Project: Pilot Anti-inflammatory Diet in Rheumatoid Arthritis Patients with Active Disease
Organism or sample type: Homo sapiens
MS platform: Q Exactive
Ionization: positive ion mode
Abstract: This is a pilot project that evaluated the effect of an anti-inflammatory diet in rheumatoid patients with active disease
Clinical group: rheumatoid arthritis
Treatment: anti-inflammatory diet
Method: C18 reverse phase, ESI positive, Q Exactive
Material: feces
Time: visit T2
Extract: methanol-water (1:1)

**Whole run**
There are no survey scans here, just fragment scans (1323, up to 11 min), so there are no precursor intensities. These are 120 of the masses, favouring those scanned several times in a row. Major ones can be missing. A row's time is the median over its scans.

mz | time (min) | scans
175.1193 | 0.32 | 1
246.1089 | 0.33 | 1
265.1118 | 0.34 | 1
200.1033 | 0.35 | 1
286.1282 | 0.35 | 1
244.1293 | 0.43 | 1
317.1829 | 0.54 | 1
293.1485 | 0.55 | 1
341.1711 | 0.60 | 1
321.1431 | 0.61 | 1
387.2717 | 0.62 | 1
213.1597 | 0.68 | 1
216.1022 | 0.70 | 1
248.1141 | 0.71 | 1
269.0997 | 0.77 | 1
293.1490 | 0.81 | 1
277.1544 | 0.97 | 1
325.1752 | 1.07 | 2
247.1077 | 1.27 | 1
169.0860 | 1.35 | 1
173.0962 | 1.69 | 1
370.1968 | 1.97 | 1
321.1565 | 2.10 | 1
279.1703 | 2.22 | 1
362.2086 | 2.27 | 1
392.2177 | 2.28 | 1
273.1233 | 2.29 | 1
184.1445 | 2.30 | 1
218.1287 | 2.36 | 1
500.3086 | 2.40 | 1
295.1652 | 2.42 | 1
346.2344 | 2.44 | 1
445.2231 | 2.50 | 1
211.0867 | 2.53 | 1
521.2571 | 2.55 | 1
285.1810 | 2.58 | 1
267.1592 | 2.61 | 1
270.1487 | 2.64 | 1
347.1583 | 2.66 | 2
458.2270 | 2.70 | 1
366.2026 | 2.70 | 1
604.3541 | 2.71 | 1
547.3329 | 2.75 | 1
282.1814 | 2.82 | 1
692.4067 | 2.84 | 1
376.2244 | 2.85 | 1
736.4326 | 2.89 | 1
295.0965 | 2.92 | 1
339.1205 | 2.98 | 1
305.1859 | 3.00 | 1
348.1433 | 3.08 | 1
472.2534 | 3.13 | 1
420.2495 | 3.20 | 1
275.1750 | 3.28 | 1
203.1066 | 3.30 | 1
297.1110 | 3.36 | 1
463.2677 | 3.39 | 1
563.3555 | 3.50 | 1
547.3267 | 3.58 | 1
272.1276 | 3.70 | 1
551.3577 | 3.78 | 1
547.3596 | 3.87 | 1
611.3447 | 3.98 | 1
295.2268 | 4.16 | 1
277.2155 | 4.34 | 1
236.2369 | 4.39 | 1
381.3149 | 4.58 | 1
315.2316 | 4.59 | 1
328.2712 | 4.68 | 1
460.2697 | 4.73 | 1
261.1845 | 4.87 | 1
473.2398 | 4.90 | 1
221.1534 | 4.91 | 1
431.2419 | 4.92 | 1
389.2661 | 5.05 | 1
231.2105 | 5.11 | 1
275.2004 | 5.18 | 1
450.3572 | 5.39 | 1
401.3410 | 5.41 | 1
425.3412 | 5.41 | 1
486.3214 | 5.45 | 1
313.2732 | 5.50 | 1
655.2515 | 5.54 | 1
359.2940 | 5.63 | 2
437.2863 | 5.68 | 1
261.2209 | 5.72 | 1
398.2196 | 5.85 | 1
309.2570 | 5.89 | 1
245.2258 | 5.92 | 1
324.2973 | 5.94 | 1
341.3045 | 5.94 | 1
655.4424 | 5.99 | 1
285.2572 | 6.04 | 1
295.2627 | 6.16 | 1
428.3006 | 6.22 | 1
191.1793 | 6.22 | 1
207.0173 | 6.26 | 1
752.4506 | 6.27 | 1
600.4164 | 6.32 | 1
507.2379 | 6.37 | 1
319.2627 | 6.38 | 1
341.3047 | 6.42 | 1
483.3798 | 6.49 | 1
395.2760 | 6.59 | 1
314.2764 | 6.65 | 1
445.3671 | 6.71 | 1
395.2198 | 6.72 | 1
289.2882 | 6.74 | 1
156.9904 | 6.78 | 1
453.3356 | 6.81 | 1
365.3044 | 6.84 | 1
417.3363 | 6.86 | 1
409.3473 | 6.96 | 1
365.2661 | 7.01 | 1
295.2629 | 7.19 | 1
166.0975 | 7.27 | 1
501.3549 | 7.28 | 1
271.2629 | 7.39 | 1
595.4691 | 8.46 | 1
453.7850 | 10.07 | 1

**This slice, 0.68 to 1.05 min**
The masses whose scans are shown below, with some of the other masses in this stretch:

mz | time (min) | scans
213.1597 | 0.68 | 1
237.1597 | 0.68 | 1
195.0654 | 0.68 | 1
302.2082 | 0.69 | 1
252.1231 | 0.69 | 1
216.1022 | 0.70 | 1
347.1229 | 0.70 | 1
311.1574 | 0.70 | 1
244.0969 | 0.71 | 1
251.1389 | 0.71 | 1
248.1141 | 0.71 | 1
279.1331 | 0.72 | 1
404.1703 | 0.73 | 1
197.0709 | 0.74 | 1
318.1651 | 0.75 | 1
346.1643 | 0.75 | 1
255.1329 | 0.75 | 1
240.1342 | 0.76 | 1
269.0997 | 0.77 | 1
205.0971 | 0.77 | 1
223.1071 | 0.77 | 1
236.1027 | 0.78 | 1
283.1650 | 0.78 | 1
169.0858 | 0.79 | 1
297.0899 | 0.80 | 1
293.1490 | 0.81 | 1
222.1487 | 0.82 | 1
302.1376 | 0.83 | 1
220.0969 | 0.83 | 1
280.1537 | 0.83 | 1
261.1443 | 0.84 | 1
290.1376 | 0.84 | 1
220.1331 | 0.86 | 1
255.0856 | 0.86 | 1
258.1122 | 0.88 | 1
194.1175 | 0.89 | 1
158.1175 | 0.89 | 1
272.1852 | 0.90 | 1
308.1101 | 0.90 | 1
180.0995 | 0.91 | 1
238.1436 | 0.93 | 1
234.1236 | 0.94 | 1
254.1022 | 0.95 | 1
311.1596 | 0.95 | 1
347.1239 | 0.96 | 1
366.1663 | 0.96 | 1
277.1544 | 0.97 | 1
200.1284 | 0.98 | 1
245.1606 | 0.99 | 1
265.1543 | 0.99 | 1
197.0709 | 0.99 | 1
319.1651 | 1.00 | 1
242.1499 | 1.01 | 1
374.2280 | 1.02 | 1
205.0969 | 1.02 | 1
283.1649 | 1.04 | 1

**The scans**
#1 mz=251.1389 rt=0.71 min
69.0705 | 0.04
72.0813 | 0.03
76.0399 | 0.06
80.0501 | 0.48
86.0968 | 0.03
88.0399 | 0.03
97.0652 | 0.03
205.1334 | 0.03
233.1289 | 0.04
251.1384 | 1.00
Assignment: Fragments: 233.1289 C13H17N2O2+, 80.0501 C5H6N+, 76.0399 C2H6NO2+, 69.0705 C5H9+. Ion formula C13H19N2O3+; adduct and structure open. (p = 0.99)

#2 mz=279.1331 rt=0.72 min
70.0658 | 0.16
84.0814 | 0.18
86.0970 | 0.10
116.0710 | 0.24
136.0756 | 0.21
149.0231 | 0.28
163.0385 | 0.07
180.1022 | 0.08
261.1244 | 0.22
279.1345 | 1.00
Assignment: Mass differences fit H2O to 261.1244. Tentatively tyrosyl-proline, NC(Cc1ccc(O)cc1)C(=O)N1CCCC1C(=O)O or a related isomer (C14H18N2O4, [M+H]+). (p = 0.53). Class: Carboxylic acids and derivatives. A better scan would help confirm this.
Possible structures for C14H18N2O4 [M+H]+ (probability): 24% tyrosyl-proline, NC(Cc1ccc(O)cc1)C(=O)N1CCCC1C(=O)O | 18% prolyltyrosine, O=C(O)C(Cc1ccc(O)cc1)NC(=O)C1CCCN1 | 8% NC(Cc1ccc(O)cc1)C(=O)OC(=O)C1CCCN1 | 50% not listed

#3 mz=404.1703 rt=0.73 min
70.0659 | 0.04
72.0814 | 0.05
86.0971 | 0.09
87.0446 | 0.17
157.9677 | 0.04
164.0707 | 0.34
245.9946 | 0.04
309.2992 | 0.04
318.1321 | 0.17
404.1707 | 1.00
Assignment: Low-mass fragments fit 87.0446 C4H7O2+, 86.0971 C5H12N+, 72.0814 C4H10N+, 70.0659 C4H8N+. Candidate ion formulas, none certain: C16H31NNaO7S+, score 0.08. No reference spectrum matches.

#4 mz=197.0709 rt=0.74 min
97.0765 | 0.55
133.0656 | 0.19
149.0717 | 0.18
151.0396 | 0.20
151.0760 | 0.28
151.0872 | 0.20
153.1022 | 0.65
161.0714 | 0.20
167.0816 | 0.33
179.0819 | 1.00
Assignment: Low-mass fragments fit 151.0760 C9H11O2+. Formula: undetermined. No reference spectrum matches.

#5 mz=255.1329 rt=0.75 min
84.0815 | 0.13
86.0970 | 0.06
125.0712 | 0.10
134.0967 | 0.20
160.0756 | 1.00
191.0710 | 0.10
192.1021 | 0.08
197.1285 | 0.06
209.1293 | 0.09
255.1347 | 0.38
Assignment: Candidate ion formulas, none certain: C12H19N2O4+, score 0.87. Top candidate: [M+H]+ of C12H18N2O4. Assuming C12H19N2O4+: assigned product ions: 160.0756 C10H10NO+, 134.0967 C9H12N+, 84.0815 C5H10N+. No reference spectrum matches.

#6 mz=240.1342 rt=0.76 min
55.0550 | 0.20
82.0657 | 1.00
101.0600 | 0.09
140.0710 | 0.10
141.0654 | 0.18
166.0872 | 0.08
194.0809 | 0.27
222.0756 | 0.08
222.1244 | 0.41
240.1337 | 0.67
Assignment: Peaks explained: 222.1244 C11H16N3O2+, 82.0657 C5H8N+. Tentative composition C11H18N3O3+. (p = 0.74)

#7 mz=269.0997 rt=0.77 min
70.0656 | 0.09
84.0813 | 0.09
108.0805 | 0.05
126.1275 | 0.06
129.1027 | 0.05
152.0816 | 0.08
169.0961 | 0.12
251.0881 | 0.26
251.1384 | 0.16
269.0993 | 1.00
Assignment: Low-mass fragments fit 152.0816 C7H10N3O+, 129.1027 C6H13N2O+, 108.0805 C7H10N+, 84.0813 C5H10N+, 70.0656 C4H8N+. Formula: undetermined. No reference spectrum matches.

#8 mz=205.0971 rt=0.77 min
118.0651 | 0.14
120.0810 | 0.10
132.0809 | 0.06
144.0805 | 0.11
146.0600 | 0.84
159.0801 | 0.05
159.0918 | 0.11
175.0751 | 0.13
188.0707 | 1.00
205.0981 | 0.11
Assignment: Fragment formulas: 188.0707 C11H10NO2+, 146.0600 C9H8NO+. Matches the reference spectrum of Tryptophan. Formula C11H12N2O2, ion [M+H]+, structure c1ccc2[nH]cc(CC(N)C(=O)O)c2c1. The isomer O=C(O)CNCc1c[nH]c2ccccc12 fits about as well. Belongs to Indoles and derivatives.

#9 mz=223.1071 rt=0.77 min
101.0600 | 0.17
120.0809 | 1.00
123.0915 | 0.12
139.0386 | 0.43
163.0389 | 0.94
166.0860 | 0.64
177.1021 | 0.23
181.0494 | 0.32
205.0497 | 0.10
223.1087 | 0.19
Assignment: Mass differences fit CH2O2 to 177.1021. Fragments: 177.1021 C10H13N2O+, 166.0860 C9H12NO2+, 163.0389 C9H7O3+, 139.0386 C7H7O3+, 120.0809 C8H10N+, 101.0600 C5H9O2+. [M+H]+ of C11H14N2O3; probably Glycyl-phenylalanine, NCC(=O)NC(Cc1ccccc1)C(=O)O or a near isomer. (p = 0.89) Class: Carboxylic acids and derivatives.

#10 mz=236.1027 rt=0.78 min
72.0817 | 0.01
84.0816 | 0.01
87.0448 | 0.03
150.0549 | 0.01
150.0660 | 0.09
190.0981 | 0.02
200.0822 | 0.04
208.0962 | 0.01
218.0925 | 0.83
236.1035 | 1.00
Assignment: Assigned ions: 218.0925 C11H12N3O2+, 200.0822 C11H10N3O+, 150.0660 C7H8N3O+. Ion C11H14N3O3+, likely [M+H]+ of C11H13N3O3; structure open. (p = 0.98) Class: Carboxylic acids and derivatives.

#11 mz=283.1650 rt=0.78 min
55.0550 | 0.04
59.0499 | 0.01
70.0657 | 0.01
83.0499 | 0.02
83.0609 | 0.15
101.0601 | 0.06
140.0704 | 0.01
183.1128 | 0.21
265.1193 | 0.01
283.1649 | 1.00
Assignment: Assigned product ions: 183.1128 C9H15N2O2+, 83.0609 C4H7N2+. Tentative composition C14H23N2O4+. (p = 0.62).
Possible structures for C14H23N2O4 [M]+ (probability): 16% Cc1n(CCCCC(=O)O)cc[n+]1CCCCC(=O)O (in silico) | 84% not listed

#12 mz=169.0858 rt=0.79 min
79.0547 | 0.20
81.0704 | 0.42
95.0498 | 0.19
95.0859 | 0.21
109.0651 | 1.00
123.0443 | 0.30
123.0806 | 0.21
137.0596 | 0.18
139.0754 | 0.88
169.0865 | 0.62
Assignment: Assigned product ions: 139.0754 C8H11O2+, 123.0806 C8H11O+, 123.0443 C7H7O2+, 109.0651 C7H9O+, 95.0859 C7H11+, 81.0704 C6H9+. Ion C9H13O3+, likely [M+H]+ of C9H12O3; structure open. (p = 0.91)

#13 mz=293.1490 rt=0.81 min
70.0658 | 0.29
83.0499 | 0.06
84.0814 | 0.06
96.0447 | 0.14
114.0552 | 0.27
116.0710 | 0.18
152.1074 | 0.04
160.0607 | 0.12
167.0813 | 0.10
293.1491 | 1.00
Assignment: Assigned product ions: 116.0710 C5H10NO2+, 114.0552 C5H8NO2+, 96.0447 C5H6NO+, 70.0658 C4H8N+. Ion formula C15H21N2O4+; adduct and structure open. (p = 0.99). Class: Carboxylic acids and derivatives.
Possible structures for C15H20N2O4 [M+H]+ (probability): 17% O=C(O)C1CCCN1C(=O)CCCCn1ccccc1=O | 83% not listed

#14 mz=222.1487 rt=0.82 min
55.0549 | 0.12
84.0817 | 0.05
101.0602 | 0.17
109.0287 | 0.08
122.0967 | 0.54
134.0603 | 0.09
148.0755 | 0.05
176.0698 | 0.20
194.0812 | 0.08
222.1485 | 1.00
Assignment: Peaks explained: 134.0603 C8H8NO+, 122.0967 C8H12N+, 101.0602 C5H9O2+, 55.0549 C4H7+. Ion formula C13H20NO2+; adduct and structure open. (p = 0.99)

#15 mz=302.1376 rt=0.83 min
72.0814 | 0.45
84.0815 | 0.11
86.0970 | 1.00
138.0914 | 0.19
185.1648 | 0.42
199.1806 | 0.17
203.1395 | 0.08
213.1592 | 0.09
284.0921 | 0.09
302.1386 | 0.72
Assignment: Low-mass fragments fit 138.0914 C8H12NO+, 86.0970 C5H12N+, 84.0815 C5H10N+, 72.0814 C4H10N+. Formula: undetermined. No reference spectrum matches.

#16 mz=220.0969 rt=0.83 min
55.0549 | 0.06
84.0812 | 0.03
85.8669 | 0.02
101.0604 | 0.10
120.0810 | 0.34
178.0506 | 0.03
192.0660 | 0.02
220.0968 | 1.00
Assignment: Tentative composition C12H14NO3+. This ion alone may not settle the call. (p = 0.61)

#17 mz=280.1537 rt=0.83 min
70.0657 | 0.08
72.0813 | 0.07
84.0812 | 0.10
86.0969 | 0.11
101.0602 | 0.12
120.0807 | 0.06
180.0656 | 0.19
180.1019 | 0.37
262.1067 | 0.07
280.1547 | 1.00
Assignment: Assigned product ions: 180.1019 C10H14NO2+, 180.0656 C9H10NO3+, 101.0602 C5H9O2+, 86.0969 C5H12N+, 84.0812 C5H10N+, 70.0657 C4H8N+. Tentative composition C15H22NO4+. (p = 0.75)

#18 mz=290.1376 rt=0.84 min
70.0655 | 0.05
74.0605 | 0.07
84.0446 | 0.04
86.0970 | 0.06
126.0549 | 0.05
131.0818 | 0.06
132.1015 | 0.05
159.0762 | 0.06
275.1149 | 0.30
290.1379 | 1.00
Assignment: Tentative composition C16H20NO4+. A better scan would help confirm this. (p = 0.82)

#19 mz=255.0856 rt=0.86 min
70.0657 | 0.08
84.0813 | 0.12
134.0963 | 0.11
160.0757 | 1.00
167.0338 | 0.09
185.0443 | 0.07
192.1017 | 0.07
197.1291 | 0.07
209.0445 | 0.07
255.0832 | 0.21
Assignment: Low-mass fragments fit 134.0963 C9H12N+, 84.0813 C5H10N+, 70.0657 C4H8N+. Formula: undetermined. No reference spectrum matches.

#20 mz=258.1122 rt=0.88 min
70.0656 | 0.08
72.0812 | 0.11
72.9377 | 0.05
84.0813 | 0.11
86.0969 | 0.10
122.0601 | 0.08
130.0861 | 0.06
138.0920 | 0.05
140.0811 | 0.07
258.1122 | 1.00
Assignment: Tentative composition C15H16NO3+. (p = 0.79)

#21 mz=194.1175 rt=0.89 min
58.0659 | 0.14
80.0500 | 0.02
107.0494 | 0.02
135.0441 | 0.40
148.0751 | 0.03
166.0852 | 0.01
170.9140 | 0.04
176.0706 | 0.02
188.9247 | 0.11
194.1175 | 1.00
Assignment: Mass differences fit C3H9N to 135.0441. Peaks explained: 135.0441 C8H7O2+, 58.0659 C3H8N+. Ion C11H16NO2+, likely [M]+ of C11H16NO2; structure open. (p = 0.84). Class: Benzene and substituted derivatives.
Possible structures for C11H16NO2 [M]+ (probability): 62% (4-carboxyphenyl)methyl-trimethylazanium, C[N+](C)(C)Cc1ccc(C(=O)O)cc1 | 3% (3-carboxyphenyl)methyl-trimethylazanium, C[N+](C)(C)Cc1cccc(C(=O)O)c1 | 35% not listed

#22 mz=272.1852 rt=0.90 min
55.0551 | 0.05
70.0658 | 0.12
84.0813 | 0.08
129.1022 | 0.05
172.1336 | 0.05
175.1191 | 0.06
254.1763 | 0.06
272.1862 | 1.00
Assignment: Tentative composition C14H26NO4+. (p = 0.85)

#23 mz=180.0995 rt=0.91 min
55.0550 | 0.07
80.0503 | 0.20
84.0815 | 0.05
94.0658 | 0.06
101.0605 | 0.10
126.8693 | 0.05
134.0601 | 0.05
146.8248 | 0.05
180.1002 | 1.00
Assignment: Ion formula C8H15NNaO2+; adduct and structure open. This ion alone may not settle the call. (p = 0.98)

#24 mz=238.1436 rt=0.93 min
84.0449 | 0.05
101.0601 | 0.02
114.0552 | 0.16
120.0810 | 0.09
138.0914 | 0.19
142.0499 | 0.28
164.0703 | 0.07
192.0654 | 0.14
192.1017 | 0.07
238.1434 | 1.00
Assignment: Tentative composition C13H20NO3+. (p = 0.87)

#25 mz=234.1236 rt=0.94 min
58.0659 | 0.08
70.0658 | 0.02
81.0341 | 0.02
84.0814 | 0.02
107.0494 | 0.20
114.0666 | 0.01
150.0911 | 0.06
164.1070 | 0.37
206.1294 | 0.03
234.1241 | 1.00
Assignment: Assigned ions: 164.1070 C10H14NO+, 107.0494 C7H7O+, 58.0659 C3H8N+. Ion C12H16N3O2+, likely [M+H]+ of C12H15N3O2; structure open. (p = 0.75).
Possible structures for C12H15N3O2 [M+H]+ (probability): 5% CC1(C)C(=O)NC(=N)N1Cc1cccc(O)c1 | 5% CN1C(N)=NC(=O)C1(C)Cc1ccc(O)cc1 (in silico) | 3% CC1(CCc2ccc(O)cc2)NC(=O)NC1=N | 87% not listed

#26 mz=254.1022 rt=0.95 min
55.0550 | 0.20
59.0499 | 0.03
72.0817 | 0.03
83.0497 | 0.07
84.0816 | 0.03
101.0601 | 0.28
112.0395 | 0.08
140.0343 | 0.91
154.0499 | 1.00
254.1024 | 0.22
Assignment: Peaks explained: 154.0499 C7H8NO3+, 140.0343 C6H6NO3+, 101.0601 C5H9O2+. Ion formula C12H16NO5+; adduct and structure open. (p = 0.99) Class: Pyridines and derivatives.

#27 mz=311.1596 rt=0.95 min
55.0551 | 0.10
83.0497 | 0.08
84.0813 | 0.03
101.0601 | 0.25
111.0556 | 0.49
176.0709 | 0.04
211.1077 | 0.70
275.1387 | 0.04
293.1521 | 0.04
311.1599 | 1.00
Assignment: Tentative composition C15H23N2O5+. This ion alone may not settle the call. (p = 0.77)

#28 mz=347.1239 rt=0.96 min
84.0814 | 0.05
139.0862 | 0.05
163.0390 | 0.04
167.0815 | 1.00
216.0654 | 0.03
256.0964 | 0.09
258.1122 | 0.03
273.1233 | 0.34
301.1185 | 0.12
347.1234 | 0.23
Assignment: Fragments: 301.1185 C16H17N2O4+, 273.1233 C15H17N2O3+, 167.0815 C8H11N2O2+. Ion C17H19N2O6+, likely [M+H]+ of C17H18N2O6; structure open. (p = 0.95)

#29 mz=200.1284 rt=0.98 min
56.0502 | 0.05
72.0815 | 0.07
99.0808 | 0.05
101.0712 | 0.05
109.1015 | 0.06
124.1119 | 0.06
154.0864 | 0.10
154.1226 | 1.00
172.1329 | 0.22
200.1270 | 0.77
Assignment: Fragments: 172.1329 C9H18NO2+, 154.1226 C9H16NO+. Ion formula C10H18NO3+; adduct and structure open. (p = 1.00) Class: Carboxylic acids and derivatives.

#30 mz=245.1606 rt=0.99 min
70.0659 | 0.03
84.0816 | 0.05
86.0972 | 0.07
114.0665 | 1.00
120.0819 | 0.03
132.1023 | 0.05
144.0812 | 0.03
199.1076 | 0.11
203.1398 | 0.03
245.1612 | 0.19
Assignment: Fragments: 199.1076 C9H15N2O3+, 114.0665 C4H8N3O+, 86.0972 C5H12N+, 84.0816 C5H10N+. Ion C10H21N4O3+, likely [M+H]+ of C10H20N4O3; structure open. (p = 0.97). Class: Carboxylic acids and derivatives.
Possible structures for C10H20N4O3 [M+H]+ (probability): 11% CCC(C)C(NC(=O)CN(C)C(=N)N)C(=O)O | 10% CC(C)CC(NC(=O)CN(C)C(=N)N)C(=O)O | 79% not listed

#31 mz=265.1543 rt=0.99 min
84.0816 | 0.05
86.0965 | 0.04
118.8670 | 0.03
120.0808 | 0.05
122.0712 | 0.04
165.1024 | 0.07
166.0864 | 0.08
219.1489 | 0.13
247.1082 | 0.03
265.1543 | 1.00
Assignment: Ion formula C14H21N2O3+; adduct and structure open. (p = 0.96)

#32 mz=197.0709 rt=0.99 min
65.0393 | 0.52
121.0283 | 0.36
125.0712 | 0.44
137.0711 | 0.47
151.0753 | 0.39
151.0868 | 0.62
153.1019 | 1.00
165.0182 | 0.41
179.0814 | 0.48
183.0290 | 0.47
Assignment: Low-mass fragments fit 65.0393 C5H5+. Formula: undetermined. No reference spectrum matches.

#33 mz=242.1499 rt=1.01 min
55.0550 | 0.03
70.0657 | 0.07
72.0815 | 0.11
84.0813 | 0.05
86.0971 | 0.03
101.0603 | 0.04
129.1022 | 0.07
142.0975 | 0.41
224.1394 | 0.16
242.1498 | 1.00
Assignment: Fragments: 224.1394 C11H18N3O2+, 142.0975 C6H12N3O+, 72.0815 C4H10N+. Ion formula C11H20N3O3+; adduct and structure open. (p = 0.94)

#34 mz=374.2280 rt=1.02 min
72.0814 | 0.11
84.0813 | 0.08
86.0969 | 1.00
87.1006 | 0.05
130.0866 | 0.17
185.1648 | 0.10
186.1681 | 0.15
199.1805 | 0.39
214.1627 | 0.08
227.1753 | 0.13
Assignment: Assigned product ions: 227.1753 C12H23N2O2+, 199.1805 C11H23N2O+, 185.1648 C10H21N2O+, 130.0866 C6H12NO2+, 86.0969 C5H12N+, 72.0814 C4H10N+. Ion C17H32N3O6+, likely [M+H]+ of C17H31N3O6; structure open. (p = 0.92).
Possible structures for C17H31N3O6 [M+H]+ (probability): 6% Ile-Ile-Glu, CCC(C)C(N)C(=O)NC(C(=O)NC(CCC(=O)O)C(=O)O)C(C)CC | 6% Leu-Leu-Glu, CC(C)CC(N)C(=O)NC(CC(C)C)C(=O)NC(CCC(=O)O)C(=O)O | 5% Ile-Leu-Glu, CCC(C)C(N)C(=O)NC(CC(C)C)C(=O)NC(CCC(=O)O)C(=O)O | 83% not listed

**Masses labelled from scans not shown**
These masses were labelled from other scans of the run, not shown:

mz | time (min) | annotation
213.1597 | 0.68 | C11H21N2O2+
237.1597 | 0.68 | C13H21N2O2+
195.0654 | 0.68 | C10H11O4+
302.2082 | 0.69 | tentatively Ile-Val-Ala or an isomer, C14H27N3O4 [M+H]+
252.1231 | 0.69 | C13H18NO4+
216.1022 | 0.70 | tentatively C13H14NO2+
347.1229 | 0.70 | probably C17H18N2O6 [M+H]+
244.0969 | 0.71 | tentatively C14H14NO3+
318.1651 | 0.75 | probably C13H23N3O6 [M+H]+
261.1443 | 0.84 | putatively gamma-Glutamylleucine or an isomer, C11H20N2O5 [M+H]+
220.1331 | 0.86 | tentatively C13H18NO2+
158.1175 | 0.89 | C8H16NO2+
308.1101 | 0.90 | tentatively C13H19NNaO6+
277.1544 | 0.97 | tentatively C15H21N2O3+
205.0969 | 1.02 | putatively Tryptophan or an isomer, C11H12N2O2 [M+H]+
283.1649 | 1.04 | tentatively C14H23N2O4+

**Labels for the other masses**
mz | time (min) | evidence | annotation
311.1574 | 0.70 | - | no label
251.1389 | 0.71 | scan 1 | C13H19N2O3+
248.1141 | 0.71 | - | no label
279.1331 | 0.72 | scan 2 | tentatively tyrosyl-proline or an isomer, C14H18N2O4 [M+H]+
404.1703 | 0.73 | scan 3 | no label
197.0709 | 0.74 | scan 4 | no label
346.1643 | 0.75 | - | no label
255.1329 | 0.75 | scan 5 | no label
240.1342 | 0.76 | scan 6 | tentatively C11H18N3O3+
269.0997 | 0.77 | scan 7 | no label
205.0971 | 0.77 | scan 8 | putatively Tryptophan or an isomer, C11H12N2O2 [M+H]+
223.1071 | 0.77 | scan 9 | likely Glycyl-phenylalanine or an isomer, C11H14N2O3 [M+H]+
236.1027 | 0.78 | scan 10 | probably C11H13N3O3 [M+H]+
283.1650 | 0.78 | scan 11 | tentatively C14H23N2O4+
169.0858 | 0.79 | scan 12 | probably C9H12O3 [M+H]+
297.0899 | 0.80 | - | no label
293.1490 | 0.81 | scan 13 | C15H21N2O4+
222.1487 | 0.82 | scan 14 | C13H20NO2+
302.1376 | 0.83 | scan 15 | no label
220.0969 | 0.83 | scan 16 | tentatively C12H14NO3+
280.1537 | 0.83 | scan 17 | tentatively C15H22NO4+
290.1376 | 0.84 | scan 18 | tentatively C16H20NO4+
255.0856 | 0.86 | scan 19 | no label
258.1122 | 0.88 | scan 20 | tentatively C15H16NO3+
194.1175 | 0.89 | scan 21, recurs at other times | probably C11H16NO2 [M]+ (perhaps background, or a peak's tail)
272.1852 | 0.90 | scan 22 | tentatively C14H26NO4+
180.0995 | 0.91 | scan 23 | probably C8H15NNaO2+
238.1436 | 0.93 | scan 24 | tentatively C13H20NO3+
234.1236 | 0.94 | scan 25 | probably C12H15N3O2 [M+H]+
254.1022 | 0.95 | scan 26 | C12H16NO5+
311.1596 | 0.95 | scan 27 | tentatively C15H23N2O5+
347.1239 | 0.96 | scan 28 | probably C17H18N2O6 [M+H]+
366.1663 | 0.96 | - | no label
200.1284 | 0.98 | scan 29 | C10H18NO3+
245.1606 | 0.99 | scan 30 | probably C10H20N4O3 [M+H]+
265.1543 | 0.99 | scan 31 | C14H21N2O3+
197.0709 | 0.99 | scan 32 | no label
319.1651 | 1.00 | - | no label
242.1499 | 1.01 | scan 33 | C11H20N3O3+
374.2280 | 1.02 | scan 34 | probably C17H31N3O6 [M+H]+